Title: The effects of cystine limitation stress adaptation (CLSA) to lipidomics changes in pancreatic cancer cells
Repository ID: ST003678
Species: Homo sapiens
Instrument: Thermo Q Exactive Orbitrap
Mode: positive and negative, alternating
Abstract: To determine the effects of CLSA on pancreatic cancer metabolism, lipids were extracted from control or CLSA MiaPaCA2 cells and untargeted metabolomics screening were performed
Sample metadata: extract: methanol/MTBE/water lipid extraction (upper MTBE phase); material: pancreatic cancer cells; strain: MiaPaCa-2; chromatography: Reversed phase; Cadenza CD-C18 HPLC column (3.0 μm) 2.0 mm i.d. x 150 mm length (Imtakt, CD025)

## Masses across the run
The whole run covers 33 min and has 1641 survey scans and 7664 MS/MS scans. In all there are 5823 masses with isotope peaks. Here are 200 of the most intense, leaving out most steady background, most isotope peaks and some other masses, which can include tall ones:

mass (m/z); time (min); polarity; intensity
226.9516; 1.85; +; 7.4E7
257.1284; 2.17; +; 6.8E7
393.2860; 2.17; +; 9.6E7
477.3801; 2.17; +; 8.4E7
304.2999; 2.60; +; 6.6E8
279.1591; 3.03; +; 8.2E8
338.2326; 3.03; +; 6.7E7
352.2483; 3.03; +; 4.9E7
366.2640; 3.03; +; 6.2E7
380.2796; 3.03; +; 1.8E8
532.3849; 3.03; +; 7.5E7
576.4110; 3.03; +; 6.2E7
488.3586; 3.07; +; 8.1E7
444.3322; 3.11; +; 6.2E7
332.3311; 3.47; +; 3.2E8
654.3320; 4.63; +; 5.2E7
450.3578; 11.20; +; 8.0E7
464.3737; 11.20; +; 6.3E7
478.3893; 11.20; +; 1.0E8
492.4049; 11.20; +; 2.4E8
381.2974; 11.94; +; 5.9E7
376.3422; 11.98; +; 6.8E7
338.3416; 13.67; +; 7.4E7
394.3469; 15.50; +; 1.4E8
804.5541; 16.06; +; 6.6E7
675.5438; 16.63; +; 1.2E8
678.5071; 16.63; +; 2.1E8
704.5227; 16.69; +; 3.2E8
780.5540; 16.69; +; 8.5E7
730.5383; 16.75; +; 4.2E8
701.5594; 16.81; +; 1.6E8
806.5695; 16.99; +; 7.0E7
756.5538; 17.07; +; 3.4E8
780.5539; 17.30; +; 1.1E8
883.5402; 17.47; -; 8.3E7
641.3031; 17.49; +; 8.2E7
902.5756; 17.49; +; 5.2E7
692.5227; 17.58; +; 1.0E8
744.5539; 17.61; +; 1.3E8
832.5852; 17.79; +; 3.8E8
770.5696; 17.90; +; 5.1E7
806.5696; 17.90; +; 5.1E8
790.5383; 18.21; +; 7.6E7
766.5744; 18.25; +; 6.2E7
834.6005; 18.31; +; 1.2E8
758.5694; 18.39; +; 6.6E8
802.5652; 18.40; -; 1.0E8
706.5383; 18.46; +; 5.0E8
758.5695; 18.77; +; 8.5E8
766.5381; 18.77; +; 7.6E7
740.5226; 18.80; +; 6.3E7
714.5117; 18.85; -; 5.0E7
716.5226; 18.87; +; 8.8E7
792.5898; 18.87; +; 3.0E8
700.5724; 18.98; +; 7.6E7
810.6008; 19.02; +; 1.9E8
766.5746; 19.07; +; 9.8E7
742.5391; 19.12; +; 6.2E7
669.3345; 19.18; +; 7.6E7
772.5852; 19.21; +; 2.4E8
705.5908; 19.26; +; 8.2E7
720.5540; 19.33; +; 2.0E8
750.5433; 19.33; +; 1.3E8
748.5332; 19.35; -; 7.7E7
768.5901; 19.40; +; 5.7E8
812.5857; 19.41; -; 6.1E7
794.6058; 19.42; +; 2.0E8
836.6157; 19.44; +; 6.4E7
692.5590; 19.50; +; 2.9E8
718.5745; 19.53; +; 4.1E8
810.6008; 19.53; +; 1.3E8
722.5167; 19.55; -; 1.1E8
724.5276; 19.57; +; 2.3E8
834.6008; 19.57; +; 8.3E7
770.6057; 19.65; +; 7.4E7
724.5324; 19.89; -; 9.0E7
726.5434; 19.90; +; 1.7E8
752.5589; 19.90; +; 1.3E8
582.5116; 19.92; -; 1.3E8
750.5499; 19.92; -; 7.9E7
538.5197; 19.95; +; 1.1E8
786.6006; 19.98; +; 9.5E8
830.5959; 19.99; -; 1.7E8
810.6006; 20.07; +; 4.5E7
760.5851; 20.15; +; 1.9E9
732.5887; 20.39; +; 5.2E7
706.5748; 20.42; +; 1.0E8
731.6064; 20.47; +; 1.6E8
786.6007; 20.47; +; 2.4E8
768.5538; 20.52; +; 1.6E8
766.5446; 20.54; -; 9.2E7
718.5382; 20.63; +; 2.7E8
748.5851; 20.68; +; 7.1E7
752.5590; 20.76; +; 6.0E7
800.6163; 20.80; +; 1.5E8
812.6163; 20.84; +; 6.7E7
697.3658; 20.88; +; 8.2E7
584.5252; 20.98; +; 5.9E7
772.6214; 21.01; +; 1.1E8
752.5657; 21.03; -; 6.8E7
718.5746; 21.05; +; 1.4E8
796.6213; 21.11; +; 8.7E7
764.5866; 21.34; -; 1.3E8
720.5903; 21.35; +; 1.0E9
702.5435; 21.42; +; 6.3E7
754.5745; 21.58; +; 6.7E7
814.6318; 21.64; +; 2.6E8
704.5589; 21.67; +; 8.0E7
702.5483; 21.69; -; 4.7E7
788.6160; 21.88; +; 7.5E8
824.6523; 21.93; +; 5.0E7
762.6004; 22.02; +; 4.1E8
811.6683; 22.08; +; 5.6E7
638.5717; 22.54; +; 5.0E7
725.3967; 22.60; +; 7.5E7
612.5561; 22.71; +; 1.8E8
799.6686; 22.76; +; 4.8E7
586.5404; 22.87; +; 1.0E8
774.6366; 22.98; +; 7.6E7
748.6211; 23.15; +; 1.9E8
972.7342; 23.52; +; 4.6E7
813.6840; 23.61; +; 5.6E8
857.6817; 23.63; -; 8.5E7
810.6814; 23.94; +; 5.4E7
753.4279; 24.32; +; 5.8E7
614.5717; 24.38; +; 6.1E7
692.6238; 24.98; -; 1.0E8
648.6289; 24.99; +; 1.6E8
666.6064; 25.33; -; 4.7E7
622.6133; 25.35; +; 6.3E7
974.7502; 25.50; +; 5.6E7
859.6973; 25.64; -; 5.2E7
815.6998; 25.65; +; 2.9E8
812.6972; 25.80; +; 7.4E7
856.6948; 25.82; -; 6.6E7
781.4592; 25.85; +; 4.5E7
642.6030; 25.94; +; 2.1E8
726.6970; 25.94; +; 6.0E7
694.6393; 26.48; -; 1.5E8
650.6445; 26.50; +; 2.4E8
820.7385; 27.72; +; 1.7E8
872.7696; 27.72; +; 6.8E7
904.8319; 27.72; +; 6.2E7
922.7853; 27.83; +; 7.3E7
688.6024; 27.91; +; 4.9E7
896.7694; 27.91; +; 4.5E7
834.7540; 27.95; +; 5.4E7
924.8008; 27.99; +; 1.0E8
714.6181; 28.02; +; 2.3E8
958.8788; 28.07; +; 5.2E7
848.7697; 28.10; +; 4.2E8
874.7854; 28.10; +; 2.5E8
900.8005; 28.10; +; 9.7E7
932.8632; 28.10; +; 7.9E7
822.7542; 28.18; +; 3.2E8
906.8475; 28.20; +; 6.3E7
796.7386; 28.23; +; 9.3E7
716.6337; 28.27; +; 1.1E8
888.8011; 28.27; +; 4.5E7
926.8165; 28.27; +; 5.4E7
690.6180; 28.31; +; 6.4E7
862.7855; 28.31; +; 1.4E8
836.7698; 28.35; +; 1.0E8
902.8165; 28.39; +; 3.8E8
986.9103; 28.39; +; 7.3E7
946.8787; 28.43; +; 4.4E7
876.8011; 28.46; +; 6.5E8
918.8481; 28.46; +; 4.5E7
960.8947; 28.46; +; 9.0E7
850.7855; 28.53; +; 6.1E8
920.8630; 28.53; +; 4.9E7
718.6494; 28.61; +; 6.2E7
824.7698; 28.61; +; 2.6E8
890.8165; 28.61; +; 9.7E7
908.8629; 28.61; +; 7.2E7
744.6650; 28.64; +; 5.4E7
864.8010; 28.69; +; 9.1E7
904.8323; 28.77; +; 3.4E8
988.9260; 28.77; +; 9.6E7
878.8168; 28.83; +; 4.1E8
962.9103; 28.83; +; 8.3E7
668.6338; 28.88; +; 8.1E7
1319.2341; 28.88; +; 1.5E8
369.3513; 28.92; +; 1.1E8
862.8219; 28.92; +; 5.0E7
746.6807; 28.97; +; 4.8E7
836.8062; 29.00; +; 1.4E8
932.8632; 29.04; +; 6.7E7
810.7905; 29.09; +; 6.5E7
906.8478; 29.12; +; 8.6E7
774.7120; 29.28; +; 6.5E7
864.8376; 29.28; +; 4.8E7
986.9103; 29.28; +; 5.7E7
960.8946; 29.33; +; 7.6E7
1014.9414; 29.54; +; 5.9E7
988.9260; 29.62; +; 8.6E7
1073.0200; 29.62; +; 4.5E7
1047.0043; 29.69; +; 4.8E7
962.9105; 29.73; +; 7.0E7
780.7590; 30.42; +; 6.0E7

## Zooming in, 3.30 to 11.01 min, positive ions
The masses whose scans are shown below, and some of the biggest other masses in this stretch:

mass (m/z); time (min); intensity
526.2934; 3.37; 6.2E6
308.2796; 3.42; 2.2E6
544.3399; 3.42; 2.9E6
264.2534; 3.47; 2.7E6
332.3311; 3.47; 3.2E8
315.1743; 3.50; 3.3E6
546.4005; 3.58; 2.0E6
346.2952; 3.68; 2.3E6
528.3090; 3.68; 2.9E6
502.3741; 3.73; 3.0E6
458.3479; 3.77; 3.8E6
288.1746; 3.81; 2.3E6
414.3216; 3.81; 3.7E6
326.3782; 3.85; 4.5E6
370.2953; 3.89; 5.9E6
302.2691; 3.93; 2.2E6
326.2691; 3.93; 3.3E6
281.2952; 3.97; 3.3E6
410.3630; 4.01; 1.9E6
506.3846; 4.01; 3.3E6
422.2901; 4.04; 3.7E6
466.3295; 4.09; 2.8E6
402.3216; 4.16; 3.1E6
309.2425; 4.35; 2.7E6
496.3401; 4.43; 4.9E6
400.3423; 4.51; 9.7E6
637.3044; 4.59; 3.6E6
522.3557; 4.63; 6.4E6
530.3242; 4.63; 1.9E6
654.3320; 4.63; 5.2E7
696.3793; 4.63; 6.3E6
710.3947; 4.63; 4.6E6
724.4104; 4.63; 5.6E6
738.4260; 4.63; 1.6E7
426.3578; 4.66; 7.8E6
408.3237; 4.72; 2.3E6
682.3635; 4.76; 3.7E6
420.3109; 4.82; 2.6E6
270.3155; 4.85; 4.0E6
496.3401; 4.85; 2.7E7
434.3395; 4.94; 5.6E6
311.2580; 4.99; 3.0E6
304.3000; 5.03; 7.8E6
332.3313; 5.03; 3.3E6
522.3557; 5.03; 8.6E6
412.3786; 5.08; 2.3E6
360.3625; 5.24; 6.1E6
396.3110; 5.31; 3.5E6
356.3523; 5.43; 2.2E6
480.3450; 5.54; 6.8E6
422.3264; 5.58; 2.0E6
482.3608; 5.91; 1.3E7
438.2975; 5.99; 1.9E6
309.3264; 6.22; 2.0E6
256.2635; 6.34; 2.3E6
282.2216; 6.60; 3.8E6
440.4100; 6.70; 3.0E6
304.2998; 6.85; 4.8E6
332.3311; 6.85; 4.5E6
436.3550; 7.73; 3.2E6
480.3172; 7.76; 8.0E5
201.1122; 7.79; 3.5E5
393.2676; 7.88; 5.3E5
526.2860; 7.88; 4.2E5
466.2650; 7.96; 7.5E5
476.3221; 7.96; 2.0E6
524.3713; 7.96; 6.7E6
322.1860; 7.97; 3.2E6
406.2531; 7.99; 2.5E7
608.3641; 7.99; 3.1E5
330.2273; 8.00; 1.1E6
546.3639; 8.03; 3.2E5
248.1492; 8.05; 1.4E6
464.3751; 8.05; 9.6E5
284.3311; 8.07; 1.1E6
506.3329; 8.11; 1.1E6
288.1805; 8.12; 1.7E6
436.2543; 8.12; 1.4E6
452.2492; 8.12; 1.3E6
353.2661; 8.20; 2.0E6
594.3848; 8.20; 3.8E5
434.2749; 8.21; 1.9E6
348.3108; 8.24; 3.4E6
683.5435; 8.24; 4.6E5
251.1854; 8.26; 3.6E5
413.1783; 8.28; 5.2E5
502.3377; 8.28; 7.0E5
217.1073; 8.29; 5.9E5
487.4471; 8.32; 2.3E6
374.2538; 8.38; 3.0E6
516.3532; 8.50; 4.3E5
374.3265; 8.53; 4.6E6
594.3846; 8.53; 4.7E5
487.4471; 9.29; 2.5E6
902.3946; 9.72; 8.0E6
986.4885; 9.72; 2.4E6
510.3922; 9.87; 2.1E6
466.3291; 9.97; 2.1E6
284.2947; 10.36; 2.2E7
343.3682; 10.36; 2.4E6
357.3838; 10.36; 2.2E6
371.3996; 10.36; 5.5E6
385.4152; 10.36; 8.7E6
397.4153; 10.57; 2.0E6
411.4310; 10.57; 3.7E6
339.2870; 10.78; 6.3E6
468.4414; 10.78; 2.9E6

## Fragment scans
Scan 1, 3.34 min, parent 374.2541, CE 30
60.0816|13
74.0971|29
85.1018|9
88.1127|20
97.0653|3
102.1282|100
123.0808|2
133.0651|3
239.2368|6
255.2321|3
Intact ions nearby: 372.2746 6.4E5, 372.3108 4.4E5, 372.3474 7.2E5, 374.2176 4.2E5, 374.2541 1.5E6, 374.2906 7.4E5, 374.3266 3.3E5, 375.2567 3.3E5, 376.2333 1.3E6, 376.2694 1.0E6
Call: Ion formula probably C19H36NO6+. Estimated probability 0.62. The spectrum may be mixed.
Annotated peaks:
- 239.2368 C16H31O+ (C3H5NO5 lost)
- 102.1282 C6H16N+
- 88.1127 C5H14N+
- 85.1018 C6H13+
- 74.0971 C4H12N+
- 60.0816 C3H10N+

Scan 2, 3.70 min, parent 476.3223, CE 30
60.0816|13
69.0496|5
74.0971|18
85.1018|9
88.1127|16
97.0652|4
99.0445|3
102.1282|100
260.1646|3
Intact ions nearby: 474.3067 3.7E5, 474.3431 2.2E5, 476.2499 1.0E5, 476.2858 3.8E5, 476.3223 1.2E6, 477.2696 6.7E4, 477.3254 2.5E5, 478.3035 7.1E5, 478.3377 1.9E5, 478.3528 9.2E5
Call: Low-mass fragments fit 102.1282 C6H16N+, 88.1127 C5H14N+, 85.1018 C6H13+, 74.0971 C4H12N+, 60.0816 C3H10N+. Formula candidates: C24H46NO8+, score 0.89.

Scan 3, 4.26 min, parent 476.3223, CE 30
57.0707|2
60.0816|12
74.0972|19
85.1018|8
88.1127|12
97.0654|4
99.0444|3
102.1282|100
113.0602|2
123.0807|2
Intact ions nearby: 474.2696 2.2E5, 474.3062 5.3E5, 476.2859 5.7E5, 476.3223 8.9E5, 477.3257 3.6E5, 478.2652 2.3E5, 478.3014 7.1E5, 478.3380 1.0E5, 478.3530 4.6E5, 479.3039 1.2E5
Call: Low-mass fragments fit 102.1282 C6H16N+, 88.1127 C5H14N+, 85.1018 C6H13+, 74.0972 C4H12N+, 60.0816 C3H10N+. Formula candidates: C24H46NO8+, score 0.87.

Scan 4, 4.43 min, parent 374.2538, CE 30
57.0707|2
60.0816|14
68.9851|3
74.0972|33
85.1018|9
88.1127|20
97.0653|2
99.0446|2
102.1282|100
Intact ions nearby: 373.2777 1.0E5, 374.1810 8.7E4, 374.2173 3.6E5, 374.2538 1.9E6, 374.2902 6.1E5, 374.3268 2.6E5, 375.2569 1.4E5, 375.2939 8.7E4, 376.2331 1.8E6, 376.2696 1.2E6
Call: Ion formula probably C19H36NO6+. Estimated probability 0.62.
Annotated peaks:
- 102.1282 C6H16N+
- 88.1127 C5H14N+
- 85.1018 C6H13+
- 74.0972 C4H12N+
- 60.0816 C3H10N+

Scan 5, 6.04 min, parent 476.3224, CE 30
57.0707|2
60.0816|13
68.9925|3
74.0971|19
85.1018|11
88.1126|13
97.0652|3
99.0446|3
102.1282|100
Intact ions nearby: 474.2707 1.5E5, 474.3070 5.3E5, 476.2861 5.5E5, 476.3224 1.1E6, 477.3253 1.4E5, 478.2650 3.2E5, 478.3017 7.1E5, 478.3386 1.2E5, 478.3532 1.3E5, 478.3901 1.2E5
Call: Formula candidates: C24H46NO8+, score 0.86. Under C24H46NO8+: fragment formulas: 102.1282 C6H16N+, 88.1126 C5H14N+, 85.1018 C6H13+, 74.0971 C4H12N+, 60.0816 C3H10N+.

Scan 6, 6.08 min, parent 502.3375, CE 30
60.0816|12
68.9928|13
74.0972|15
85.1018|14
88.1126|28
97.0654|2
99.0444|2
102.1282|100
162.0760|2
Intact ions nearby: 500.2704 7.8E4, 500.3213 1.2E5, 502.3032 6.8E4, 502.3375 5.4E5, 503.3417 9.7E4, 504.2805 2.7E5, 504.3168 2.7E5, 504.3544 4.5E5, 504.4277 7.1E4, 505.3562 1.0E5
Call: Formula candidates: C26H48NO8+, score 0.75. Under C26H48NO8+: fragments: 102.1282 C6H16N+, 88.1126 C5H14N+, 85.1018 C6H13+, 74.0972 C4H12N+, 60.0816 C3H10N+.

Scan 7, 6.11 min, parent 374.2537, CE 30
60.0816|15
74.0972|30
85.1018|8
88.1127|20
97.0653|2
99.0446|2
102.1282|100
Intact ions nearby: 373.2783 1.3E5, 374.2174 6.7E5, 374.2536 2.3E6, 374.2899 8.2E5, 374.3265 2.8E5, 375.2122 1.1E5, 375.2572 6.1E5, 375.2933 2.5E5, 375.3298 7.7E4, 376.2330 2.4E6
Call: Ion formula probably C19H36NO6+. Estimated probability 0.62.
Annotated peaks:
- 102.1282 C6H16N+
- 88.1127 C5H14N+
- 85.1018 C6H13+
- 74.0972 C4H12N+
- 60.0816 C3H10N+

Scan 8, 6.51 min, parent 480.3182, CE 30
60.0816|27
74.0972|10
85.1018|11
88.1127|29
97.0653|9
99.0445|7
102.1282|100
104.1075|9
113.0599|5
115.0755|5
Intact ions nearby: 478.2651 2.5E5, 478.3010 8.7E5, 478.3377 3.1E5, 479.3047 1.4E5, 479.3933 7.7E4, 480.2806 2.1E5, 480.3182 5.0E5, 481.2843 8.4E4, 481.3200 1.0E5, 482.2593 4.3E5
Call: Formula candidates: C23H46NO9+, score 0.52. Under C23H46NO9+: assigned product ions: 115.0755 C6H11O2+, 113.0599 C6H9O2+, 99.0445 C5H7O2+, 97.0653 C6H9O+, 85.1018 C6H13+.

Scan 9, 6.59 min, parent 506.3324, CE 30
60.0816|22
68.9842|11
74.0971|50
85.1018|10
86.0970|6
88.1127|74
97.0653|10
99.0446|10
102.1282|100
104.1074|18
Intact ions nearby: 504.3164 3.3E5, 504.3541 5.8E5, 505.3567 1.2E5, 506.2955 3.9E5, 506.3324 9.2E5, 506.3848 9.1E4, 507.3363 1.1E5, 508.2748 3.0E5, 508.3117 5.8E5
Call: Ion formula probably C25H48NO9+. This spectrum alone may not be enough to confirm it. Estimated probability 0.82.
Annotated peaks:
- 99.0446 C5H7O2+
- 97.0653 C6H9O+
- 85.1018 C6H13+

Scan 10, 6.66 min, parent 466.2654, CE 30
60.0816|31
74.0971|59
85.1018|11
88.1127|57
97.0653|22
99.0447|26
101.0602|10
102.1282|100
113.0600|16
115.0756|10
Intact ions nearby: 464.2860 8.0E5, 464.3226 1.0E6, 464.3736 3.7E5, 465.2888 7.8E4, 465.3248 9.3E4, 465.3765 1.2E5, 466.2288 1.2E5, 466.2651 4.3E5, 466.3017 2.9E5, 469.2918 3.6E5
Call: Formula candidates: C21H40NO10+, score 0.78. Under C21H40NO10+: fragments: 115.0756 C6H11O2+, 113.0600 C6H9O2+, 101.0602 C5H9O2+, 99.0447 C5H7O2+, 97.0653 C6H9O+, 85.1018 C6H13+.

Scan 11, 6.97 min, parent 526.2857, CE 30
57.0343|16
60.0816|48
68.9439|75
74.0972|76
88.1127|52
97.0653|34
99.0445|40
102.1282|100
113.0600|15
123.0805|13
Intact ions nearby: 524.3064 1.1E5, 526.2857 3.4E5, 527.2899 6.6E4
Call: Low-mass fragments fit 123.0805 C8H11O+, 113.0600 C6H9O2+, 102.1282 C6H16N+, 99.0445 C5H7O2+, 97.0653 C6H9O+, 88.1127 C5H14N+, 74.0972 C4H12N+, 60.0816 C3H10N+.

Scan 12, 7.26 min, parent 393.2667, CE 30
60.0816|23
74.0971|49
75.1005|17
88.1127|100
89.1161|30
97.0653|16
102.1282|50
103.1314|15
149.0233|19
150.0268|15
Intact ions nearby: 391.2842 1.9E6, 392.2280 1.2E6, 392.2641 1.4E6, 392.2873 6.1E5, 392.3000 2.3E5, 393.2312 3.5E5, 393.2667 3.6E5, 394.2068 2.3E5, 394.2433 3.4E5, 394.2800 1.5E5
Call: Low-mass fragments fit 102.1282 C6H16N+, 97.0653 C6H9O+, 88.1127 C5H14N+, 74.0971 C4H12N+.

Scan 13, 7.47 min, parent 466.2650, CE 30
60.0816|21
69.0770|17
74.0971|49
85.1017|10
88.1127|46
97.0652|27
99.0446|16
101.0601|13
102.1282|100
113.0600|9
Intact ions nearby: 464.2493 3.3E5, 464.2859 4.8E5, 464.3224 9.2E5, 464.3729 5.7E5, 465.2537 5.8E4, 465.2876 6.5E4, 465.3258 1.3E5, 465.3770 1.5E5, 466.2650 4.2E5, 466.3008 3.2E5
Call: Formula candidates: C21H40NO10+, score 0.75. Under C21H40NO10+: fragments: 113.0600 C6H9O2+, 101.0601 C5H9O2+, 99.0446 C5H7O2+, 97.0652 C6H9O+, 85.1017 C6H13+.

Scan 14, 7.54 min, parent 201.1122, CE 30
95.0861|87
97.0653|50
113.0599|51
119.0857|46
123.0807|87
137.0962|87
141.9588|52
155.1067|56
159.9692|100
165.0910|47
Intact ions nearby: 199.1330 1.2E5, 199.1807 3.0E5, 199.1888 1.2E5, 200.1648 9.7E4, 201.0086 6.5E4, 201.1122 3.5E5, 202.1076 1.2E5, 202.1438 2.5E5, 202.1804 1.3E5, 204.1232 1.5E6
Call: Ion formula C10H17O4+; adduct and structure open. Estimated probability 0.99.
Annotated peaks:
- 165.0910 C10H13O2+ (2 H2O lost)
- 155.1067 C9H15O2+ (CH2O2 lost)
- 137.0962 C9H13O+ (CH2O2 + H2O lost)
- 123.0807 C8H11O+ (C2H6O3 lost)
- 119.0857 C9H11+
- 113.0599 C6H9O2+ (C4H8O2 lost)
- 97.0653 C6H9O+ (C4H8O3 lost)
- 95.0861 C7H11+ (C3H6O4 lost)

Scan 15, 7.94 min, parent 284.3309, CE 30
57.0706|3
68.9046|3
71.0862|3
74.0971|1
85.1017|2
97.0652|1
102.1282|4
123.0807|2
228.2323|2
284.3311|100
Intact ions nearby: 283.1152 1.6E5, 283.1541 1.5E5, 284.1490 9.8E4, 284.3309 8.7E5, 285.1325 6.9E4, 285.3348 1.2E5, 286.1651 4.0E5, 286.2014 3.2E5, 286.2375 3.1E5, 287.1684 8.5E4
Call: Ion formula probably C19H42N+.

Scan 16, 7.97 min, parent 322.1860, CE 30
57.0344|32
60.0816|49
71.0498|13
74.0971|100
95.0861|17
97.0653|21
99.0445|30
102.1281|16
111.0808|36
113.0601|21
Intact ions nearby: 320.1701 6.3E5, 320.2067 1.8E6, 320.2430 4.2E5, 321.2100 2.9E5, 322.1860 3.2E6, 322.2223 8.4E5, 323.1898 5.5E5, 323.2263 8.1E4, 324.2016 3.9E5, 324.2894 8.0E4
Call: Ion formula probably C14H28NO7+. Estimated probability 0.76.
Annotated peaks:
- 113.0601 C6H9O2+
- 111.0808 C7H11O+
- 99.0445 C5H7O2+
- 97.0653 C6H9O+
- 95.0861 C7H11+
- 71.0498 C4H7O+
- 57.0344 C3H5O+

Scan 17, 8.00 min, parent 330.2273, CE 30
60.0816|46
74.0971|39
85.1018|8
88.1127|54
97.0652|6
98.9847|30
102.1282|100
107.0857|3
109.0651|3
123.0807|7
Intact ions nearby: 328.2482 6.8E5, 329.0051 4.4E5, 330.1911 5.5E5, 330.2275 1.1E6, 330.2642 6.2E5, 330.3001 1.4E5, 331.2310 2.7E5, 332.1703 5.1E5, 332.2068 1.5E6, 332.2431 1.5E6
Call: Ion formula probably C17H32NO5+. This ion alone may not settle the call. Estimated probability 0.84. The spectrum may be mixed.
Annotated peaks:
- 123.0807 C8H11O+
- 102.1282 C6H16N+
- 97.0652 C6H9O+
- 88.1127 C5H14N+
- 85.1018 C6H13+
- 74.0971 C4H12N+
- 60.0816 C3H10N+

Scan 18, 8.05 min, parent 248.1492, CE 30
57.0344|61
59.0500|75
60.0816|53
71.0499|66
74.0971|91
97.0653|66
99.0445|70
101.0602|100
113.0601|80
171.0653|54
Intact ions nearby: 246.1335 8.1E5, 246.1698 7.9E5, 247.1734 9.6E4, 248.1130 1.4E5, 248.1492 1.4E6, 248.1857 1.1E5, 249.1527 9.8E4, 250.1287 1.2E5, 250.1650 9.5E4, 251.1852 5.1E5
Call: Ion formula probably C11H22NO5+. Estimated probability 0.87.
Annotated peaks:
- 171.0653 C8H11O4+
- 113.0601 C6H9O2+ (C5H13NO3 lost)
- 101.0602 C5H9O2+ (C6H13NO3 lost)
- 99.0445 C5H7O2+ (C6H15NO3 lost)
- 97.0653 C6H9O+ (C5H13NO4 lost)
- 71.0499 C4H7O+ (C7H15NO4 lost)
- 59.0500 C3H7O+ (C8H15NO4 lost)
- 57.0344 C3H5O+ (C8H17NO4 lost)

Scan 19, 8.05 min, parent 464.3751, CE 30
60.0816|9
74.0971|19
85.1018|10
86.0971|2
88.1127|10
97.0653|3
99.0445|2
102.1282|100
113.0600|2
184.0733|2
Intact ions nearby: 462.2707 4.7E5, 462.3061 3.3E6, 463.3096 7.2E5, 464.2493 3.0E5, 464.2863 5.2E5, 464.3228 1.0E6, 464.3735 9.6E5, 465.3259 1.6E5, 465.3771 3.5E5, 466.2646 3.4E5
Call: Formula candidates: C28H50NO4+, score 0.57. Under C28H50NO4+: fragments: 102.1282 C6H16N+, 88.1127 C5H14N+, 85.1018 C6H13+, 74.0971 C4H12N+, 60.0816 C3H10N+. The spectrum may be mixed.

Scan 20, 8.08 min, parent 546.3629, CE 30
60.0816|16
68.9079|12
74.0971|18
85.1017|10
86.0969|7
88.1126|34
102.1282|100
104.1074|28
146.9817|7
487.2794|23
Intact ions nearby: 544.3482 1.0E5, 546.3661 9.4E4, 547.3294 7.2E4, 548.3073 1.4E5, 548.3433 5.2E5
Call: Formula candidates: C28H52NO9+, score 0.55. Under C28H52NO9+: assigned product ions: 104.1074 C5H14NO+, 102.1282 C6H16N+, 88.1126 C5H14N+, 86.0969 C5H12N+, 85.1017 C6H13+, 74.0971 C4H12N+, 60.0816 C3H10N+.

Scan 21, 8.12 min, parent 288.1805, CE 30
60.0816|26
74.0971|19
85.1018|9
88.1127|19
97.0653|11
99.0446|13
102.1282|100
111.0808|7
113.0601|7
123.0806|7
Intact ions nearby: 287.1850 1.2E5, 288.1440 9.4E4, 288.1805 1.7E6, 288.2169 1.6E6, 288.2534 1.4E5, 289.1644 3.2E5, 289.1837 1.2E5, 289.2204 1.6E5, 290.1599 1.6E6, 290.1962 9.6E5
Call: Ion formula probably C14H26NO5+. Estimated probability 0.85. The spectrum may be mixed.
Annotated peaks:
- 123.0806 C8H11O+ (C6H15NO4 lost)
- 113.0601 C6H9O2+ (C8H17NO3 lost)
- 111.0808 C7H11O+ (C7H15NO4 lost)
- 99.0446 C5H7O2+ (C9H19NO3 lost)
- 97.0653 C6H9O+ (C8H17NO4 lost)
- 85.1018 C6H13+

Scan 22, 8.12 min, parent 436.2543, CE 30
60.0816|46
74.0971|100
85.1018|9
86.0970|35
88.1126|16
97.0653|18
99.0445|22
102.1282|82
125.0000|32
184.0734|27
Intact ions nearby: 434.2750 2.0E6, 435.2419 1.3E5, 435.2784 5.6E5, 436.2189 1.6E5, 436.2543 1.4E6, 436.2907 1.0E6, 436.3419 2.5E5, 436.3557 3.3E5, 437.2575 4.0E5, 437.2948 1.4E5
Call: Ion formula probably C20H38NO9+. This spectrum alone may not be enough to confirm it. Estimated probability 0.66. The spectrum may be mixed.
Annotated peaks:
- 99.0445 C5H7O2+
- 97.0653 C6H9O+
- 85.1018 C6H13+

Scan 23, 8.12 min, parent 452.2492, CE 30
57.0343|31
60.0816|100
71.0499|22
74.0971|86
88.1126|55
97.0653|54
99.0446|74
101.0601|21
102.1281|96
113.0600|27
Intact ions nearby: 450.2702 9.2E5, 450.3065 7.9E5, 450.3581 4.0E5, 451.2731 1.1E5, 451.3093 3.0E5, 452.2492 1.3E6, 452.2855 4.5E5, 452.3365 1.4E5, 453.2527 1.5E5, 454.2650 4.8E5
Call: Formula candidates: C20H38NO10+, score 0.89. Under C20H38NO10+: assigned ions: 113.0600 C6H9O2+, 101.0601 C5H9O2+, 99.0446 C5H7O2+, 97.0653 C6H9O+, 71.0499 C4H7O+, 57.0343 C3H5O+.

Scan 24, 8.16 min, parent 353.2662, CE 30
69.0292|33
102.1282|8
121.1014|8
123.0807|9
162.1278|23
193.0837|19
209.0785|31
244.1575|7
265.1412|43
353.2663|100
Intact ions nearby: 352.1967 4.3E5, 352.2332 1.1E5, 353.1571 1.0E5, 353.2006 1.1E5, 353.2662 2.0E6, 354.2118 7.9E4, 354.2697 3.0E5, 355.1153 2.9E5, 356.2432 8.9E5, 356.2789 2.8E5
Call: Ion formula C19H38NaO4+; adduct and structure open. This ion alone may not settle the call.

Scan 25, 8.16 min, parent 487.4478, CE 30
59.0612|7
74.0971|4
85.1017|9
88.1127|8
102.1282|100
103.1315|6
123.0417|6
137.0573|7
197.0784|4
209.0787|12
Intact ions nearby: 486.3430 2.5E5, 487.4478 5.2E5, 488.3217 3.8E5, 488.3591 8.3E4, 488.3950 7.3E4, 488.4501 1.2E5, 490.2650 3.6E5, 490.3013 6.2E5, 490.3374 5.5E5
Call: Low-mass fragments fit 102.1282 C6H16N+, 88.1127 C5H14N+, 85.1017 C6H13+, 59.0612 C2H7N2+. Formula candidates: C28H59N2O4+, score 0.33.

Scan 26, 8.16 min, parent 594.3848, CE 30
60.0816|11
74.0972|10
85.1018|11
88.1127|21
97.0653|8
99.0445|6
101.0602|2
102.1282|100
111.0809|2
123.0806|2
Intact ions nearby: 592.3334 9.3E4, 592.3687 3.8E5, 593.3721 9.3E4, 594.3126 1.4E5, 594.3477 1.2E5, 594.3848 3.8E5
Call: Formula candidates: C29H56NO11+, score 0.62. Under C29H56NO11+: assigned product ions: 99.0445 C5H7O2+, 97.0653 C6H9O+, 85.1018 C6H13+.

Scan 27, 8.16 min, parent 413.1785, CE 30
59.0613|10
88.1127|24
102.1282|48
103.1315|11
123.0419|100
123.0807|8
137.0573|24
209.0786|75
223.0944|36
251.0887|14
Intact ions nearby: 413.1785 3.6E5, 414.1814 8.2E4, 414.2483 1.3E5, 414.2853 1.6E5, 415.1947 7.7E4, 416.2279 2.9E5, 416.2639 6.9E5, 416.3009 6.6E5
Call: Low-mass fragments fit 123.0807 C8H11O+, 102.1282 C6H16N+, 88.1127 C5H14N+.

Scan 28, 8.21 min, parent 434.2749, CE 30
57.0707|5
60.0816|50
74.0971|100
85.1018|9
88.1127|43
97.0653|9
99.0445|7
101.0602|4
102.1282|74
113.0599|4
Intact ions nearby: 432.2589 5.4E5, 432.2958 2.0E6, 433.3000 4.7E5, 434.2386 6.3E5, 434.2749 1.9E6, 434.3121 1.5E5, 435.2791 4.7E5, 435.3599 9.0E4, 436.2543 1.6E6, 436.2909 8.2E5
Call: Formula candidates: C21H40NO8+, score 0.88. Under C21H40NO8+: fragment formulas: 113.0599 C6H9O2+, 101.0602 C5H9O2+, 99.0445 C5H7O2+, 97.0653 C6H9O+, 85.1018 C6H13+, 57.0707 C4H9+.

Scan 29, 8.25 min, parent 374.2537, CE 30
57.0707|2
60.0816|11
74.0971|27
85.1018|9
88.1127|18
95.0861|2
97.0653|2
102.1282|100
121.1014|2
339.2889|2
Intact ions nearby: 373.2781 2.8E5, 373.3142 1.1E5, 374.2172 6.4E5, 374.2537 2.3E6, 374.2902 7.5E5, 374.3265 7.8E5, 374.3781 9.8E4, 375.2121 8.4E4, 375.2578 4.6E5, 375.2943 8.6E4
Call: Ion formula probably C19H36NO6+. Estimated probability 0.62. The spectrum may be mixed.
Annotated peaks:
- 102.1282 C6H16N+
- 88.1127 C5H14N+
- 85.1018 C6H13+
- 74.0971 C4H12N+
- 60.0816 C3H10N+

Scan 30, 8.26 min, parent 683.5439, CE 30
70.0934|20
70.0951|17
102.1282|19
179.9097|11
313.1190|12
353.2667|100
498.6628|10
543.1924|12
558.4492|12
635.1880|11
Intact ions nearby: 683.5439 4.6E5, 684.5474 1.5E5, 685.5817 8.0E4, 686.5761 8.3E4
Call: Comes out with scan 24, and the two masses fit one molecule, C19H38O4, as [M+Na]+ there and [2M+Na]+ here. The ion is then C38H76NaO8+.

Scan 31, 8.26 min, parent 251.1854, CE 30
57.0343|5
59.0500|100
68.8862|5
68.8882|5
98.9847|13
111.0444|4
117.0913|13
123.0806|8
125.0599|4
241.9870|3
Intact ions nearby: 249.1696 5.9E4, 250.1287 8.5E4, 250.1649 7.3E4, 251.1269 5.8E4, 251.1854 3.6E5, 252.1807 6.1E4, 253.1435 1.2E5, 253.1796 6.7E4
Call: Tentatively Tetrapropylene glycol, CC(O)COC(C)COC(C)COC(C)CO or a related isomer (C12H26O5, [M+H]+). Estimated probability 0.51. Likely class: Organooxygen compounds.
Ranked candidates for C12H26O5 [M+H]+:
- Tetrapropylene glycol, CC(O)COC(C)COC(C)COC(C)CO 32%
- CC(O)COCC(C)OC(C)COCC(C)O 7%
- 1-[2-[2-(2-hydroxypropoxy)propoxy]propoxy]propan-2-ol, CC(O)COCC(C)OCC(C)OCC(C)O 6%
- 3-[3-[3-(3-hydroxypropoxy)propoxy]propoxy]propan-1-ol, OCCCOCCCOCCCOCCCO 4%
- something else 51%
Annotated peaks:
- 123.0806 C8H11O+
- 117.0913 C6H13O2+ (C6H14O3 lost)
- 59.0500 C3H7O+ (C9H20O4 lost)
- 57.0343 C3H5O+

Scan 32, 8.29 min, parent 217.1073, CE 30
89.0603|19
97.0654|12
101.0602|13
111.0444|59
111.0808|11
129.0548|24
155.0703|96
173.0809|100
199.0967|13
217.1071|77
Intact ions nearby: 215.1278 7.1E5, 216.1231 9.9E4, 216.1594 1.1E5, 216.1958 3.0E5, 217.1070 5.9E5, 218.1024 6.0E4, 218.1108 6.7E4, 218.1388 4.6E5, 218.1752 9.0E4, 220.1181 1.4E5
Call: Tentatively Lactone G (AA-DEG), O=C1CCCCC(=O)OCCOCCO1 or a related isomer (C10H16O5, [M+H]+). Estimated probability 0.61.
Ranked candidates for C10H16O5 [M+H]+:
- Lactone G (AA-DEG), O=C1CCCCC(=O)OCCOCCO1 30%
- something else 70%
Annotated peaks:
- 217.1071 precursor
- 199.0967 C10H15O4+ (H2O lost)
- 173.0809 C8H13O4+ (C2H4O lost)
- 155.0703 C8H11O3+ (C2H6O2 lost)
- 129.0548 C6H9O3+ (C4H8O2 lost)
- 111.0808 C7H11O+ (C3H6O4 lost)
- 111.0444 C6H7O2+ (C4H10O3 lost)
- 101.0602 C5H9O2+ (C5H8O3 lost)
- 97.0654 C6H9O+ (C4H8O4 lost)
- 89.0603 C4H9O2+ (C6H8O3 lost)

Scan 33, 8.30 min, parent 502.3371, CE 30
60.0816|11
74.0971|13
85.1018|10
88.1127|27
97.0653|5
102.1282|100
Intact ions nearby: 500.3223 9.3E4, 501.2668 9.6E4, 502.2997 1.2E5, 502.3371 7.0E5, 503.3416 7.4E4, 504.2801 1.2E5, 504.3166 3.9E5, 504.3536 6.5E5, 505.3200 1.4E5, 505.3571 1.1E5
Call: Formula candidates: C26H48NO8+, score 0.78. Under C26H48NO8+: fragments: 102.1282 C6H16N+, 97.0653 C6H9O+, 88.1127 C5H14N+, 85.1018 C6H13+, 74.0971 C4H12N+, 60.0816 C3H10N+.

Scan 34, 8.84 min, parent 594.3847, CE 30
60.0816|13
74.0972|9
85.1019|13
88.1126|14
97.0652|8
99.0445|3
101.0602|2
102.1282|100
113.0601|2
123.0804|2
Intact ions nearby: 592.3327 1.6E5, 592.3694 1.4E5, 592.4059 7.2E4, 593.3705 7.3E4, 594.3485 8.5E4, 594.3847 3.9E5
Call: Formula candidates: C29H56NO11+, score 0.70. Under C29H56NO11+: fragment formulas: 97.0652 C6H9O+, 85.1019 C6H13+.

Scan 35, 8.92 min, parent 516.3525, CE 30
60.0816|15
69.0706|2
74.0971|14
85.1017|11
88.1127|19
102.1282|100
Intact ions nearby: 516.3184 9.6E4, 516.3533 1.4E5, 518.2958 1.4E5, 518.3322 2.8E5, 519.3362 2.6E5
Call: Low-mass fragments fit 102.1282 C6H16N+, 88.1127 C5H14N+, 85.1017 C6H13+, 74.0971 C4H12N+. Formula candidates: C27H50NO8+, score 0.66.

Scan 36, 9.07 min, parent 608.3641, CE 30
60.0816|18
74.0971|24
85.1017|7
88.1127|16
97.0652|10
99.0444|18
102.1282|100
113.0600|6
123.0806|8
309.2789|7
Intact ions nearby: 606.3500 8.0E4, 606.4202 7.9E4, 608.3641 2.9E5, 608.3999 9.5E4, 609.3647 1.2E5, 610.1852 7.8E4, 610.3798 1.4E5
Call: Formula candidates: C29H54NO12+, score 0.71. Under C29H54NO12+: fragments: 309.2789 C20H37O2+, 123.0806 C8H11O+, 113.0600 C6H9O2+, 99.0444 C5H7O2+, 97.0652 C6H9O+, 85.1017 C6H13+.

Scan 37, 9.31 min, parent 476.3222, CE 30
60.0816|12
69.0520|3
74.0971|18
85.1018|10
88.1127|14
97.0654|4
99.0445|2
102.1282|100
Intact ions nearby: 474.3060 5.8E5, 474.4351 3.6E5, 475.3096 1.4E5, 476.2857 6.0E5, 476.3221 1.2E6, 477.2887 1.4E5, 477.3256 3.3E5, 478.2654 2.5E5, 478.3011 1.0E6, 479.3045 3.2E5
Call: Precursor ion composition C24H46NO8+; no structure assigned.
Annotated peaks:
- 85.1018 C6H13+

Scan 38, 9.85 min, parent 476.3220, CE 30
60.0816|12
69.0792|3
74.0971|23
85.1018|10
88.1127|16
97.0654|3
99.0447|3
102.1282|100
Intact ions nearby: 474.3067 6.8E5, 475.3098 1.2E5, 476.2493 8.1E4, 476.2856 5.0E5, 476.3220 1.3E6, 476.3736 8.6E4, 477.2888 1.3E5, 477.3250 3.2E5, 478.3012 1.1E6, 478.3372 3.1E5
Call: Low-mass fragments fit 102.1282 C6H16N+, 88.1127 C5H14N+, 85.1018 C6H13+, 74.0971 C4H12N+, 60.0816 C3H10N+. Formula candidates: C24H46NO8+, score 0.88.

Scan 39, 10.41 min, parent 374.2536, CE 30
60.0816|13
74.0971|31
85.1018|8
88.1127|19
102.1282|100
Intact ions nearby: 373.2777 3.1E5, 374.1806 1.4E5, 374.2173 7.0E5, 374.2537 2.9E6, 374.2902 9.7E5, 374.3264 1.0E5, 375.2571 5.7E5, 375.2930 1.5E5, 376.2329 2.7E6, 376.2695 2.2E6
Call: Ion formula probably C19H36NO6+. Estimated probability 0.62.
Annotated peaks:
- 102.1282 C6H16N+
- 88.1127 C5H14N+
- 85.1018 C6H13+
- 74.0971 C4H12N+
- 60.0816 C3H10N+

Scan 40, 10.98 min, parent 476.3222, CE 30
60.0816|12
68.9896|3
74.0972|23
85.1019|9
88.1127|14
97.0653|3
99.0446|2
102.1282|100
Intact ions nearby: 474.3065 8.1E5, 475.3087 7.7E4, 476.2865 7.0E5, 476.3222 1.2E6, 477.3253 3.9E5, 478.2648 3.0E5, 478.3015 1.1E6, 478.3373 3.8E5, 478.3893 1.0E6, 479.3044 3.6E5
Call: Low-mass fragments fit 102.1282 C6H16N+, 88.1127 C5H14N+, 85.1019 C6H13+, 74.0972 C4H12N+. Formula candidates: C24H46NO8+, score 0.84.

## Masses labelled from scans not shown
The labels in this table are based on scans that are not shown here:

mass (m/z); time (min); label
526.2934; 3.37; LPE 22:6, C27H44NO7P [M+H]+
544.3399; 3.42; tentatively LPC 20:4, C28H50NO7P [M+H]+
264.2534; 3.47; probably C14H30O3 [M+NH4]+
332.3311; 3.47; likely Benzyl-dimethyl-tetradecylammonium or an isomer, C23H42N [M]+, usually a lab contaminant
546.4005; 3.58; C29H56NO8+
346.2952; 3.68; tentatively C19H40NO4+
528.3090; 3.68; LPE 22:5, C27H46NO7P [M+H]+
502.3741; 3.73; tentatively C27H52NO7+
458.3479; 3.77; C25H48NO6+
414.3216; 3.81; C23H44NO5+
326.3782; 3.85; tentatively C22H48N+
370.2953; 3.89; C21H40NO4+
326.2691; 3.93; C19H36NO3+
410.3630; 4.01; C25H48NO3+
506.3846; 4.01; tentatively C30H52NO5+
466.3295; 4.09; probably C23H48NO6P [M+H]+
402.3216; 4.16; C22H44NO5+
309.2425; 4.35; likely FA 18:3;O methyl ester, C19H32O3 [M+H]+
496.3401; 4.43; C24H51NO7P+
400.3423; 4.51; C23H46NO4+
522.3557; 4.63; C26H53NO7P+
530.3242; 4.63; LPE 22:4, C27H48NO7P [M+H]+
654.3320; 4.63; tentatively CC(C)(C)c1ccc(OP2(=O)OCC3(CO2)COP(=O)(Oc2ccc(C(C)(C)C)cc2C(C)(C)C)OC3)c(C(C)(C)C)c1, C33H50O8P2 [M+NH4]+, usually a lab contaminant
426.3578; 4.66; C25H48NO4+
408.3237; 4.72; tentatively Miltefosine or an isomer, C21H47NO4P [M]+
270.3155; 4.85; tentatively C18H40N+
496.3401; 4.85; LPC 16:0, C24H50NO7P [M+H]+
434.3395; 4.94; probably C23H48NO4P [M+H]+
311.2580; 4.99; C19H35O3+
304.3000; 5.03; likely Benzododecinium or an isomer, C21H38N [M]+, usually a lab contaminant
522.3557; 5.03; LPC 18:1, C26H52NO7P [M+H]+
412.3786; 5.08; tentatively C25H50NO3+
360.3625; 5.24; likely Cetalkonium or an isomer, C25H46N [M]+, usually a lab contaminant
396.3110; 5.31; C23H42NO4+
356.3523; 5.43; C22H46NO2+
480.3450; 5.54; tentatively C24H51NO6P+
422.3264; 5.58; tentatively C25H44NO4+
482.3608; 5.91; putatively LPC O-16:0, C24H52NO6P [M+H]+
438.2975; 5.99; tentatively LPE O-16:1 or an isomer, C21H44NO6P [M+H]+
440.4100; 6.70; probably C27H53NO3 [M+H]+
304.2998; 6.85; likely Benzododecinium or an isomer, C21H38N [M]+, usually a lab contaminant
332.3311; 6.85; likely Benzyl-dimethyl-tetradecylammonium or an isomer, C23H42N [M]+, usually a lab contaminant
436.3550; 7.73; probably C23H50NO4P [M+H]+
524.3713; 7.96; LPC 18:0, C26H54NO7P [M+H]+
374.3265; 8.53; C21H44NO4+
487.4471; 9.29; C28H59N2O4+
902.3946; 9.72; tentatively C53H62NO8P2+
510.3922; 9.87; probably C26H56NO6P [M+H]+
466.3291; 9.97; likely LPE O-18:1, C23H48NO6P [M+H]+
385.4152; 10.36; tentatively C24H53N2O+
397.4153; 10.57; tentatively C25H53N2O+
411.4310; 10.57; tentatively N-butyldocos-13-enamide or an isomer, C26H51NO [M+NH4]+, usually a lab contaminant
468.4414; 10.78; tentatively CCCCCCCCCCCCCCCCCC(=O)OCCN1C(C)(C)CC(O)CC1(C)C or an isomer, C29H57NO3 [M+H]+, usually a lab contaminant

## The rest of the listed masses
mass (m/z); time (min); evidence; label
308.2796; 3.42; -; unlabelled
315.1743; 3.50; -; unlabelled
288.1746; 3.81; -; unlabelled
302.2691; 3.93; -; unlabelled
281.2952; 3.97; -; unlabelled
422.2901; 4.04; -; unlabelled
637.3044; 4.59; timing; probably [M+H]+ of the molecule that gives 654.3320 (C33H50O8P2), usually a lab contaminant
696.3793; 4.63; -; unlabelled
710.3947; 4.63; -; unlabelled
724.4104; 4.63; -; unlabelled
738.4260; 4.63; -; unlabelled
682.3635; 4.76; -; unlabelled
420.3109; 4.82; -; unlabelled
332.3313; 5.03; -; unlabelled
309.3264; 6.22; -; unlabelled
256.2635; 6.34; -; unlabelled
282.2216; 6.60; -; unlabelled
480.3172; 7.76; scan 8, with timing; probably [M+2Na-H]+ of the molecule that gives 436.3550 (C23H50NO4P)
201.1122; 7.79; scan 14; C10H17O4+
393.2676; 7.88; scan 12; unlabelled
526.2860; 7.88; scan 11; unlabelled
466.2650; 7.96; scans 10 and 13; unlabelled
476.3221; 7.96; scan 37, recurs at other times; C24H46NO8+ (perhaps background, or a peak's tail)
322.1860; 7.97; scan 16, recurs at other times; tentatively C14H28NO7+ (perhaps background, or a peak's tail)
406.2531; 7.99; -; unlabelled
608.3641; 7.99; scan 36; unlabelled
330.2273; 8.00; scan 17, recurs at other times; tentatively C17H32NO5+ (the spectrum may be mixed) (perhaps background, or a peak's tail)
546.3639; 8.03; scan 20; unlabelled
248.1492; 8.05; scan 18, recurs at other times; tentatively C11H22NO5+ (perhaps background, or a peak's tail)
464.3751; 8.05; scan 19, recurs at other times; unlabelled (perhaps background, or a peak's tail)
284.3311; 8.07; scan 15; tentatively C19H42N+
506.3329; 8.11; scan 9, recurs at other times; tentatively C25H48NO9+ (perhaps background, or a peak's tail)
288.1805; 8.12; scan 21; tentatively C14H26NO5+ (the spectrum may be mixed)
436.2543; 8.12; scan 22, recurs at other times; tentatively C20H38NO9+ (the spectrum may be mixed) (perhaps background, or a peak's tail)
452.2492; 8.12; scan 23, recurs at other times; unlabelled (perhaps background, or a peak's tail)
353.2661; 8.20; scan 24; probably C19H38NaO4+, which with 348.3108 and 683.5435 fits [M+Na]+ of C19H38O4
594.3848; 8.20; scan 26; unlabelled
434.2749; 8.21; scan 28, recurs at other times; unlabelled (perhaps background, or a peak's tail)
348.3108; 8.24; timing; probably [M+NH4]+ of the molecule that gives 353.2661 (C19H38O4)
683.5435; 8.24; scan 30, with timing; probably [2M+Na]+ of the molecule that gives 353.2661 (C19H38O4)
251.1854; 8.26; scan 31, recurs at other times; tentatively Tetrapropylene glycol or an isomer, C12H26O5 [M+H]+, usually a lab contaminant (perhaps background, or a peak's tail)
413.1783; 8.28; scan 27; unlabelled
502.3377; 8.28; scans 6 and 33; unlabelled
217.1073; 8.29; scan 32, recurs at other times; tentatively Lactone G (AA-DEG) or an isomer, C10H16O5 [M+H]+, usually a lab contaminant (perhaps background, or a peak's tail)
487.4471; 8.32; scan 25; unlabelled
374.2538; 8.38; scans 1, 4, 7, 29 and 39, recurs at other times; tentatively C19H36NO6+ (the spectrum may be mixed) (perhaps background, or a peak's tail)
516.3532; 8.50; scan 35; unlabelled
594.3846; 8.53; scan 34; unlabelled
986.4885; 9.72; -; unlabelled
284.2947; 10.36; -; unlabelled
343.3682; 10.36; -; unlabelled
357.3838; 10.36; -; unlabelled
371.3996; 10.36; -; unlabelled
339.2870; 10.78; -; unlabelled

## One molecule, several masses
- At 4.63 min, 2 masses probably come from one molecule, tentatively CC(C)(C)c1ccc(OP2(=O)OCC3(CO2)COP(=O)(Oc2ccc(C(C)(C)C)cc2C(C)(C)C)OC3)c(C(C)(C)C)c1 (C33H50O8P2), usually a lab contaminant: 654.3320 [M+NH4]+ and 637.3044 [M+H]+.
- At 7.73 min, 2 masses probably come from one molecule, C23H50NO4P: 436.3550 [M+H]+ and 480.3172 [M+2Na-H]+.
- At 8.20 min, 3 masses probably come from one molecule, C19H38O4: 353.2661 [M+Na]+, 348.3108 [M+NH4]+ and 683.5435 [2M+Na]+.